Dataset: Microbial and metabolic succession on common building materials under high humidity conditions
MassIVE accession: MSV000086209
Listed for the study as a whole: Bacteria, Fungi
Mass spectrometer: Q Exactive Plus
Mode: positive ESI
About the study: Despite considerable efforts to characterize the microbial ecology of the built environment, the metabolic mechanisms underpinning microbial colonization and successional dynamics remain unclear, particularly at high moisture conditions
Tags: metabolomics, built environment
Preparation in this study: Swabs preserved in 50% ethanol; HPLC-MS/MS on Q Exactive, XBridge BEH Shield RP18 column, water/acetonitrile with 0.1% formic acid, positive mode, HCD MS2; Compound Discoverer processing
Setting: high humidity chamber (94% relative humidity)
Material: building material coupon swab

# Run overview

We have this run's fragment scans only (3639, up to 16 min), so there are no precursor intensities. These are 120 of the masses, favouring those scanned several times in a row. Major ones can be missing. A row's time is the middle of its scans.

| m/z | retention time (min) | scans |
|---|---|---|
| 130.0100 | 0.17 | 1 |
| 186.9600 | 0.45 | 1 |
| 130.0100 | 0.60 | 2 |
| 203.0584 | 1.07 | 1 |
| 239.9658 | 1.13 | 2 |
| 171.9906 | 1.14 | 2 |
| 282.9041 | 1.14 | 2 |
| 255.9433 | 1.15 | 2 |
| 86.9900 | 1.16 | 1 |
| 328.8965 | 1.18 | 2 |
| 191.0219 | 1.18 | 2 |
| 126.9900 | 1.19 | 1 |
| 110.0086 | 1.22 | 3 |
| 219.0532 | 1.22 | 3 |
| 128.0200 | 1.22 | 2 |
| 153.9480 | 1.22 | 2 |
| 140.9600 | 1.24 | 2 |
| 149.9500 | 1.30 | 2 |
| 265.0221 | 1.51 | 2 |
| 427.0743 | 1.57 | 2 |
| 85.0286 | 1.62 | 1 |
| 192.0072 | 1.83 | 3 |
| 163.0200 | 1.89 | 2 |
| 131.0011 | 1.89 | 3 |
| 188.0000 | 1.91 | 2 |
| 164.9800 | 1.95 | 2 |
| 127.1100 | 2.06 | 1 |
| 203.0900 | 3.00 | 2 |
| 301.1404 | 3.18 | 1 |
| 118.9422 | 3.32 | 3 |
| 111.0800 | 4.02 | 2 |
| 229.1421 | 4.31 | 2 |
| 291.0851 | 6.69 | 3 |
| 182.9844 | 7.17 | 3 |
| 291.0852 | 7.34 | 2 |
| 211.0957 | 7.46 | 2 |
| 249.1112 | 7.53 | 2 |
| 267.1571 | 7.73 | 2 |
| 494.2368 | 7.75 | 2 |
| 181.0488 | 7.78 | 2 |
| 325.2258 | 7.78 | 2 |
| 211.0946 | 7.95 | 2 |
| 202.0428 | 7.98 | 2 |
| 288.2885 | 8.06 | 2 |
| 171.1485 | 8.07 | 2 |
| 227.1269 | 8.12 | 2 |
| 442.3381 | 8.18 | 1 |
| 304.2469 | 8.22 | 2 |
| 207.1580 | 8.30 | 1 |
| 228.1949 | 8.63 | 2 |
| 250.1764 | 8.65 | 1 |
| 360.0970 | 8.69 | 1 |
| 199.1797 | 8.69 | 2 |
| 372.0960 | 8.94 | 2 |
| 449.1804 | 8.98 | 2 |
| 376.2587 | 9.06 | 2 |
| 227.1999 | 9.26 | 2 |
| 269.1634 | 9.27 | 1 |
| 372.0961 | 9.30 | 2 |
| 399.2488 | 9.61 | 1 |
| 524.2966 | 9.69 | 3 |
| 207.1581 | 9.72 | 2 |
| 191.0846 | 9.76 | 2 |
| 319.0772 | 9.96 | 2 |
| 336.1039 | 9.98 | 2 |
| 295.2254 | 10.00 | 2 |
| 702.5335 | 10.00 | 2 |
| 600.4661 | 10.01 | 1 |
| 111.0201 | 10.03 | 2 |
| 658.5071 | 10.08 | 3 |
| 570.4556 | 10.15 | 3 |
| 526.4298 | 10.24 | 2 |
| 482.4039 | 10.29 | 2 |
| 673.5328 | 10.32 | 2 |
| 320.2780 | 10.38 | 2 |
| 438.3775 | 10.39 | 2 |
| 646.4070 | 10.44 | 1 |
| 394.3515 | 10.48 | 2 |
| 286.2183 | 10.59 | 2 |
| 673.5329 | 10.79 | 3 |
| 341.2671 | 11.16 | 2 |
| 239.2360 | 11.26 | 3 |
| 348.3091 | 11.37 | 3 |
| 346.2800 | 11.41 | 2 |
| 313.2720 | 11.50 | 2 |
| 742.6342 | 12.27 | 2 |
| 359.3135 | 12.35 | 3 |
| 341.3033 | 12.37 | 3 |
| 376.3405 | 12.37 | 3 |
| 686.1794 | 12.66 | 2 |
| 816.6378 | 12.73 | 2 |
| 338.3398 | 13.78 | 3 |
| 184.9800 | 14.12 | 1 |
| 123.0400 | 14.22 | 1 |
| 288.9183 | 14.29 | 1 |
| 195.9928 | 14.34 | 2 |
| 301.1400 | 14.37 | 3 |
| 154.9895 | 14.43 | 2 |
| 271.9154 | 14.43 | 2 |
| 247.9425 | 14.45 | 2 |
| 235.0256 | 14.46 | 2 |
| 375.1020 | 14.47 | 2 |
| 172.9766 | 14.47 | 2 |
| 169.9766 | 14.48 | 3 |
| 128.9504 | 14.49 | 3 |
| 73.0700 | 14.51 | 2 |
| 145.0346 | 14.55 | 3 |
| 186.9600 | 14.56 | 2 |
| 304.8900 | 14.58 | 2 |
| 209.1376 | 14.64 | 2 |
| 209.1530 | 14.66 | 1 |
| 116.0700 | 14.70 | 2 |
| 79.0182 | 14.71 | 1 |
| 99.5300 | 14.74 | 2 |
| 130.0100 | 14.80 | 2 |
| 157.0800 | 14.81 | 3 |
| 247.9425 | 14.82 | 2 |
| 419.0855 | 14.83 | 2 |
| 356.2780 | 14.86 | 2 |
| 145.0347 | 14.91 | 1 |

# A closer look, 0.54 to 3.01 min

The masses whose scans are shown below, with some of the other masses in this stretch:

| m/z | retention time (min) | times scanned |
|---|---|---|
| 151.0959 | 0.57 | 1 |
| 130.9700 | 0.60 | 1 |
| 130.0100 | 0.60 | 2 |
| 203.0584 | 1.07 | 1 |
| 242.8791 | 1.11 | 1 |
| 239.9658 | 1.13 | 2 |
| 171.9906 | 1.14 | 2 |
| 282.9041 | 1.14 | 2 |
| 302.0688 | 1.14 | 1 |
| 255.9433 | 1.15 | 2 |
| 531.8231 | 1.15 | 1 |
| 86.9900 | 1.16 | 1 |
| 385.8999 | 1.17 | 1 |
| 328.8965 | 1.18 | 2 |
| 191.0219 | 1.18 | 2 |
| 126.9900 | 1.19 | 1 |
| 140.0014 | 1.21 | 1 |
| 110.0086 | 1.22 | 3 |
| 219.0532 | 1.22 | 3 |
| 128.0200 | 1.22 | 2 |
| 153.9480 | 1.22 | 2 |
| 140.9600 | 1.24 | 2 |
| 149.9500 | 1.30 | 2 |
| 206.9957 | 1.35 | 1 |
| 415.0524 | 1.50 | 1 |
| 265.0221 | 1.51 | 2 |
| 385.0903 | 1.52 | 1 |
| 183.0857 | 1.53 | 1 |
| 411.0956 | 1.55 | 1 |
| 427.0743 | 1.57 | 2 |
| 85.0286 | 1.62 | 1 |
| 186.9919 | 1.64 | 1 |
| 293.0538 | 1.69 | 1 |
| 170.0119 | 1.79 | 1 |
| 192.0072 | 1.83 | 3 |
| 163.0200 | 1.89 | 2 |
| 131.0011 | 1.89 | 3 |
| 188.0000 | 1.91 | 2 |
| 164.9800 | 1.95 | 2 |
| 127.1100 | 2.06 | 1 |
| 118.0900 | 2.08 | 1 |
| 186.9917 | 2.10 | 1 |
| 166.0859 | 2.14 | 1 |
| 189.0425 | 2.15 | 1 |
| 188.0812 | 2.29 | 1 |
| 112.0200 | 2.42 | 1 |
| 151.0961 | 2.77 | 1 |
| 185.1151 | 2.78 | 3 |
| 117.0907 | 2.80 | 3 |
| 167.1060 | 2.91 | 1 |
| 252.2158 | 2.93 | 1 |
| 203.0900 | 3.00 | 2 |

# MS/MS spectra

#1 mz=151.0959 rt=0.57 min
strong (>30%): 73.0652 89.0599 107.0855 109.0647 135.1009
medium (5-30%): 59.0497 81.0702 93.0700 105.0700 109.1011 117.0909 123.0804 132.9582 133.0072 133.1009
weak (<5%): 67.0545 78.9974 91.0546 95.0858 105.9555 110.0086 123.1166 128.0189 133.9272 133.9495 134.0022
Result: C6H15O4+; most likely C6H14O4 as [M+H]+. No structure assigned.

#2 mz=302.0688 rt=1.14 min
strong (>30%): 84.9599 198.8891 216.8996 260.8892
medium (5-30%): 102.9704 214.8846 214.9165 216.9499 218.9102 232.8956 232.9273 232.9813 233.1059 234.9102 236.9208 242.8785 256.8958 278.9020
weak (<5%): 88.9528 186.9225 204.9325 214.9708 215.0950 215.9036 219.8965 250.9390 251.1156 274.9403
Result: Likely iron adduct ion: FeC8H23N2O4Cl+.

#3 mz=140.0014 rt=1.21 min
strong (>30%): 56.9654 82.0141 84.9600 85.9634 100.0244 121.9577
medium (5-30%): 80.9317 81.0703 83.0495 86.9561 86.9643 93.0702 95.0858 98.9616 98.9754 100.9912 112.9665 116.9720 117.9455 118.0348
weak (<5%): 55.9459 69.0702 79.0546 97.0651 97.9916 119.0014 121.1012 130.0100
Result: No confident match or formula.

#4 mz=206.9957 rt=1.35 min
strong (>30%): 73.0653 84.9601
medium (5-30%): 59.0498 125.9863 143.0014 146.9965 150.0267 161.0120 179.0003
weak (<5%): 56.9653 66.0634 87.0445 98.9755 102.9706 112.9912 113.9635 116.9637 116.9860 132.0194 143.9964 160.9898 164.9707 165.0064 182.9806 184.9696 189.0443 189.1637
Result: Likely metal adduct ion.

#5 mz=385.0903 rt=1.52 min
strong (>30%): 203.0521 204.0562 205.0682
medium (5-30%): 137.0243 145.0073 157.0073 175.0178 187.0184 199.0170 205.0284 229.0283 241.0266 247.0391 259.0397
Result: Precursor loses C6H12O6 to 205.0284. Formula candidates: C18H17ClF3N2O2+, score 0.44.

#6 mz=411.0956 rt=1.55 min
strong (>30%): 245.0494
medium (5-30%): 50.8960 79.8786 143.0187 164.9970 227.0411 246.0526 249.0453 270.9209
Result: Formula candidates: C16H19N4O7S+, score 0.17.

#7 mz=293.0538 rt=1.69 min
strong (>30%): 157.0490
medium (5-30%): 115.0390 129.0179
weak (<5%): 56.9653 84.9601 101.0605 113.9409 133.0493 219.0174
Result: Small ions: 115.0390 C5H7O3+. Formula candidates: C16H9N2O4+, score 0.32.

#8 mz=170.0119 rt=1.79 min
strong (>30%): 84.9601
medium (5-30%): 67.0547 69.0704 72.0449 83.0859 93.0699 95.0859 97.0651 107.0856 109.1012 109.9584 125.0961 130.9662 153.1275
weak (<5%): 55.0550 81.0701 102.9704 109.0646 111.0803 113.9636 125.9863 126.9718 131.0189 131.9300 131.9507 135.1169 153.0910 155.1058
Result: Small ions: 72.0449 C3H6NO+.

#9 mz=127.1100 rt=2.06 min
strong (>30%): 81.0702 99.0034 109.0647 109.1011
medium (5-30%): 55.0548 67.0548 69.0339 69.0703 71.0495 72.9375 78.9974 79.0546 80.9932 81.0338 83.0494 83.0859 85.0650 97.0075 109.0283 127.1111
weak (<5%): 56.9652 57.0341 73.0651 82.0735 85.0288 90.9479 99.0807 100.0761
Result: C8H15O+; most likely C8H14O as [M+H]+. No structure assigned.
Peak assignments:
  127.1111 C8H15O+ precursor
  109.1011 C8H13+ loss of H2O
  99.0807 C6H11O+ loss of C2H4
  85.0650 C5H9O+ loss of C3H6
  83.0859 C6H11+ loss of C2H4O
  83.0494 C5H7O+ loss of C3H8
  81.0702 C6H9+ loss of C2H6O
  79.0546 C6H7+
  73.0651 C4H9O+ loss of C4H6
  71.0495 C4H7O+ loss of C4H8
  69.0703 C5H9+ loss of C3H6O
  69.0339 C4H5O+ loss of C4H10
  67.0548 C5H7+ loss of C3H8O
  55.0548 C4H7+ loss of C4H8O

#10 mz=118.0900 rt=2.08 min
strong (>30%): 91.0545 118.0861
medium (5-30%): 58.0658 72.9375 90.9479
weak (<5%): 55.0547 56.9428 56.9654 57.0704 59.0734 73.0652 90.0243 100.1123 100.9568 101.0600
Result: No annotation.

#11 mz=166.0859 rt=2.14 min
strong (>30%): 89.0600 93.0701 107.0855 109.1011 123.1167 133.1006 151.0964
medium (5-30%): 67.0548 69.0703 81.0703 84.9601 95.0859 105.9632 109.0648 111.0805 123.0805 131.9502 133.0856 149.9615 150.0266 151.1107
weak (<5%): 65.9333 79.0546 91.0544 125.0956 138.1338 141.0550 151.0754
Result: The ion is C9H12NO2+.
Peak assignments:
  123.0805 C8H11O+ loss of HNCO
  111.0805 C7H11O+ loss of C2HNO
  109.0648 C7H9O+ loss of C2H3NO
  107.0855 C8H11+ loss of CHNO2
  95.0859 C7H11+ loss of C2HNO2
  93.0701 C7H9+ loss of C2H3NO2
  91.0544 C7H7+ loss of C2H5NO2
  81.0703 C6H9+ loss of C3H3NO2
  79.0546 C6H7+ loss of C3H5NO2
  69.0703 C5H9+ loss of C4H3NO2
  67.0548 C5H7+ loss of C4H5NO2

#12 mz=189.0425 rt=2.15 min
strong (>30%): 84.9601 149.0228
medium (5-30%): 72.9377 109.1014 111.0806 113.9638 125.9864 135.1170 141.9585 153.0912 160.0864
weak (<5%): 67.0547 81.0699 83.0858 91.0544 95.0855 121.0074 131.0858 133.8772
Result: Unknown.

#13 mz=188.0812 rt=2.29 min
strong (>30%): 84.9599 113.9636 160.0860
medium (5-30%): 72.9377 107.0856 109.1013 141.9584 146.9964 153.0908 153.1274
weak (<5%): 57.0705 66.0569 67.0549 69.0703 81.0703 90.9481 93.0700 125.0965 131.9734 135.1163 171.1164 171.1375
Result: Precursor loses CO to 160.0860. Small ions: 109.1013 C8H13+.

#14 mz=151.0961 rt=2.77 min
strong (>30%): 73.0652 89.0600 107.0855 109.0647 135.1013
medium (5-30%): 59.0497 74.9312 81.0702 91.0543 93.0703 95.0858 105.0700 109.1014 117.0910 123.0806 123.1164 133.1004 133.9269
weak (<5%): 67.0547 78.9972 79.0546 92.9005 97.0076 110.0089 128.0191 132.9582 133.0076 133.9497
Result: C6H15O4+; most likely C6H14O4 as [M+H]+. No structure assigned.

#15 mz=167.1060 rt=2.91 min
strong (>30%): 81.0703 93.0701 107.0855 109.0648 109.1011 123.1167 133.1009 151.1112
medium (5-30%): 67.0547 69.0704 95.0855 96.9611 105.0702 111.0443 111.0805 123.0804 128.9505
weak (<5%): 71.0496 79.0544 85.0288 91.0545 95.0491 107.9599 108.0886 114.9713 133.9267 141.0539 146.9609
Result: C10H15O2+; most likely C10H14O2 as [M+H]+. No structure assigned.
Structure candidates for C10H14O2 [M+H]+, most likely first:
  Nepetalactone, CC1=COC(=O)C2C(C)CCC12 7%
  Wine lactone, CC1=CC2OC(=O)C(C)C2CC1 4%
  none of these 89%
Peak assignments:
  123.1167 C9H15+ loss of CO2
  123.0804 C8H11O+ loss of C2H4O
  111.0805 C7H11O+ loss of C3H4O
  111.0443 C6H7O2+ loss of C4H8
  109.1011 C8H13+ loss of C2H2O2
  109.0648 C7H9O+ loss of C3H6O
  107.0855 C8H11+ loss of C2H4O2
  105.0702 C8H9+ loss of C2H6O2
  95.0855 C7H11+ loss of C3H4O2
  95.0491 C6H7O+ loss of C4H8O
  93.0701 C7H9+ loss of C3H6O2
  85.0288 C4H5O2+ loss of C6H10
  81.0703 C6H9+ loss of C4H6O2
  79.0544 C6H7+ loss of C4H8O2
  71.0496 C4H7O+ loss of C6H8O
  69.0704 C5H9+ loss of C5H6O2
  67.0547 C5H7+ loss of C5H8O2

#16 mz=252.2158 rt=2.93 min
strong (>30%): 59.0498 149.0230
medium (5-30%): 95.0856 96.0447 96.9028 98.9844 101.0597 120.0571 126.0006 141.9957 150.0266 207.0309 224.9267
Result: No confident match or formula.

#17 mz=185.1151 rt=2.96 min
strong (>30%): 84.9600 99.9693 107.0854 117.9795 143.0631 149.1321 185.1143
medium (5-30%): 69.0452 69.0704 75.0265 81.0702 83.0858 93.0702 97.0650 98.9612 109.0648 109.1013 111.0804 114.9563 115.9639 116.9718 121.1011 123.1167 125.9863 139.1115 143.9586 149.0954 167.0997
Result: Precursor loses 2 H2O to 149.0954.

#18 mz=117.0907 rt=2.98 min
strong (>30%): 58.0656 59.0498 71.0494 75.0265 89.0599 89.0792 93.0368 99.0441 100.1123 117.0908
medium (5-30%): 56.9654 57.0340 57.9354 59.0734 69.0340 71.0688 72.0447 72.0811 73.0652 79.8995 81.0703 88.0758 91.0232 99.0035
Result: The ion is C6H13O2+. Much of the strong signal is not assigned to this ion.

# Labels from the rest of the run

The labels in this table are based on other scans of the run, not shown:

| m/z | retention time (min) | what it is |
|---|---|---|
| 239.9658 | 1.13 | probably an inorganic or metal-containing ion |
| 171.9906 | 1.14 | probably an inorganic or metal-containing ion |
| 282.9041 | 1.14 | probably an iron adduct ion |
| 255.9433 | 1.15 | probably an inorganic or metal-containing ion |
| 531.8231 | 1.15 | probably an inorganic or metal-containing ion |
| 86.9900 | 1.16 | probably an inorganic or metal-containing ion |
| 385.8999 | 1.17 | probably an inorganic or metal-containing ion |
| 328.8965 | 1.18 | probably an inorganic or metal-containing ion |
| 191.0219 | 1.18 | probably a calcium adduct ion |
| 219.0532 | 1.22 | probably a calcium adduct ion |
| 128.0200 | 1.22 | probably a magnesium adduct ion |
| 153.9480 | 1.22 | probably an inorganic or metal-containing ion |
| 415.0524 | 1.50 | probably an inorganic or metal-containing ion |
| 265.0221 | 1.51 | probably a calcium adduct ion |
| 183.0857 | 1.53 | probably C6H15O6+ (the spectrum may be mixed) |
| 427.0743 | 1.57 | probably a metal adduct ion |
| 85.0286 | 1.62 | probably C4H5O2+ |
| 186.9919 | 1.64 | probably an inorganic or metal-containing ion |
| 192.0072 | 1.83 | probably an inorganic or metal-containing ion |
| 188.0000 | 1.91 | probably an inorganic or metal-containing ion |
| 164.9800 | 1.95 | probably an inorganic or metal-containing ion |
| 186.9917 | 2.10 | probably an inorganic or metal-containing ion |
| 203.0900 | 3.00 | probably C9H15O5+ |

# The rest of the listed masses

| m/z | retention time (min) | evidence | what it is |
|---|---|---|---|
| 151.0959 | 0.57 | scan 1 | probably C6H14O4 [M+H]+ |
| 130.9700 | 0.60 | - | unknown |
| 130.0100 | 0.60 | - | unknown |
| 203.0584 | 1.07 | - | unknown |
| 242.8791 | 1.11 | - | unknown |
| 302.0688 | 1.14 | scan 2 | probably an iron adduct ion |
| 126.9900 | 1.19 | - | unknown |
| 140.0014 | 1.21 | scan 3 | unknown |
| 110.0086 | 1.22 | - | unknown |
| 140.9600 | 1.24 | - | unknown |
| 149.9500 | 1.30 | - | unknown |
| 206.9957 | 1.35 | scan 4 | probably a metal adduct ion |
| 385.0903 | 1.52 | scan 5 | unknown |
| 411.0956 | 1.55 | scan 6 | unknown |
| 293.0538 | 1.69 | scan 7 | unknown |
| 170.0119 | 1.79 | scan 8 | unknown |
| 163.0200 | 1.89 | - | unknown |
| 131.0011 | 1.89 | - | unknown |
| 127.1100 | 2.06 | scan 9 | probably C8H14O [M+H]+ |
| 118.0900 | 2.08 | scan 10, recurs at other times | unknown (perhaps background, or a peak's tail) |
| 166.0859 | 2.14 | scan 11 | C9H12NO2+ |
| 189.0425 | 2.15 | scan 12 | unknown |
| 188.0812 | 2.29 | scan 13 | unknown |
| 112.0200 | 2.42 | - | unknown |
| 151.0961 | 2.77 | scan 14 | probably C6H14O4 [M+H]+ |
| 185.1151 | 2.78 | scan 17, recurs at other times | unknown (perhaps background, or a peak's tail) |
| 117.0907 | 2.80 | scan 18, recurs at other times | probably C6H13O2+ (the spectrum may be mixed) (perhaps background, or a peak's tail) |
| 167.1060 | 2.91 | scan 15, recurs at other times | probably C10H14O2 [M+H]+ (perhaps background, or a peak's tail) |
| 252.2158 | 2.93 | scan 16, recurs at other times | unknown (perhaps background, or a peak's tail) |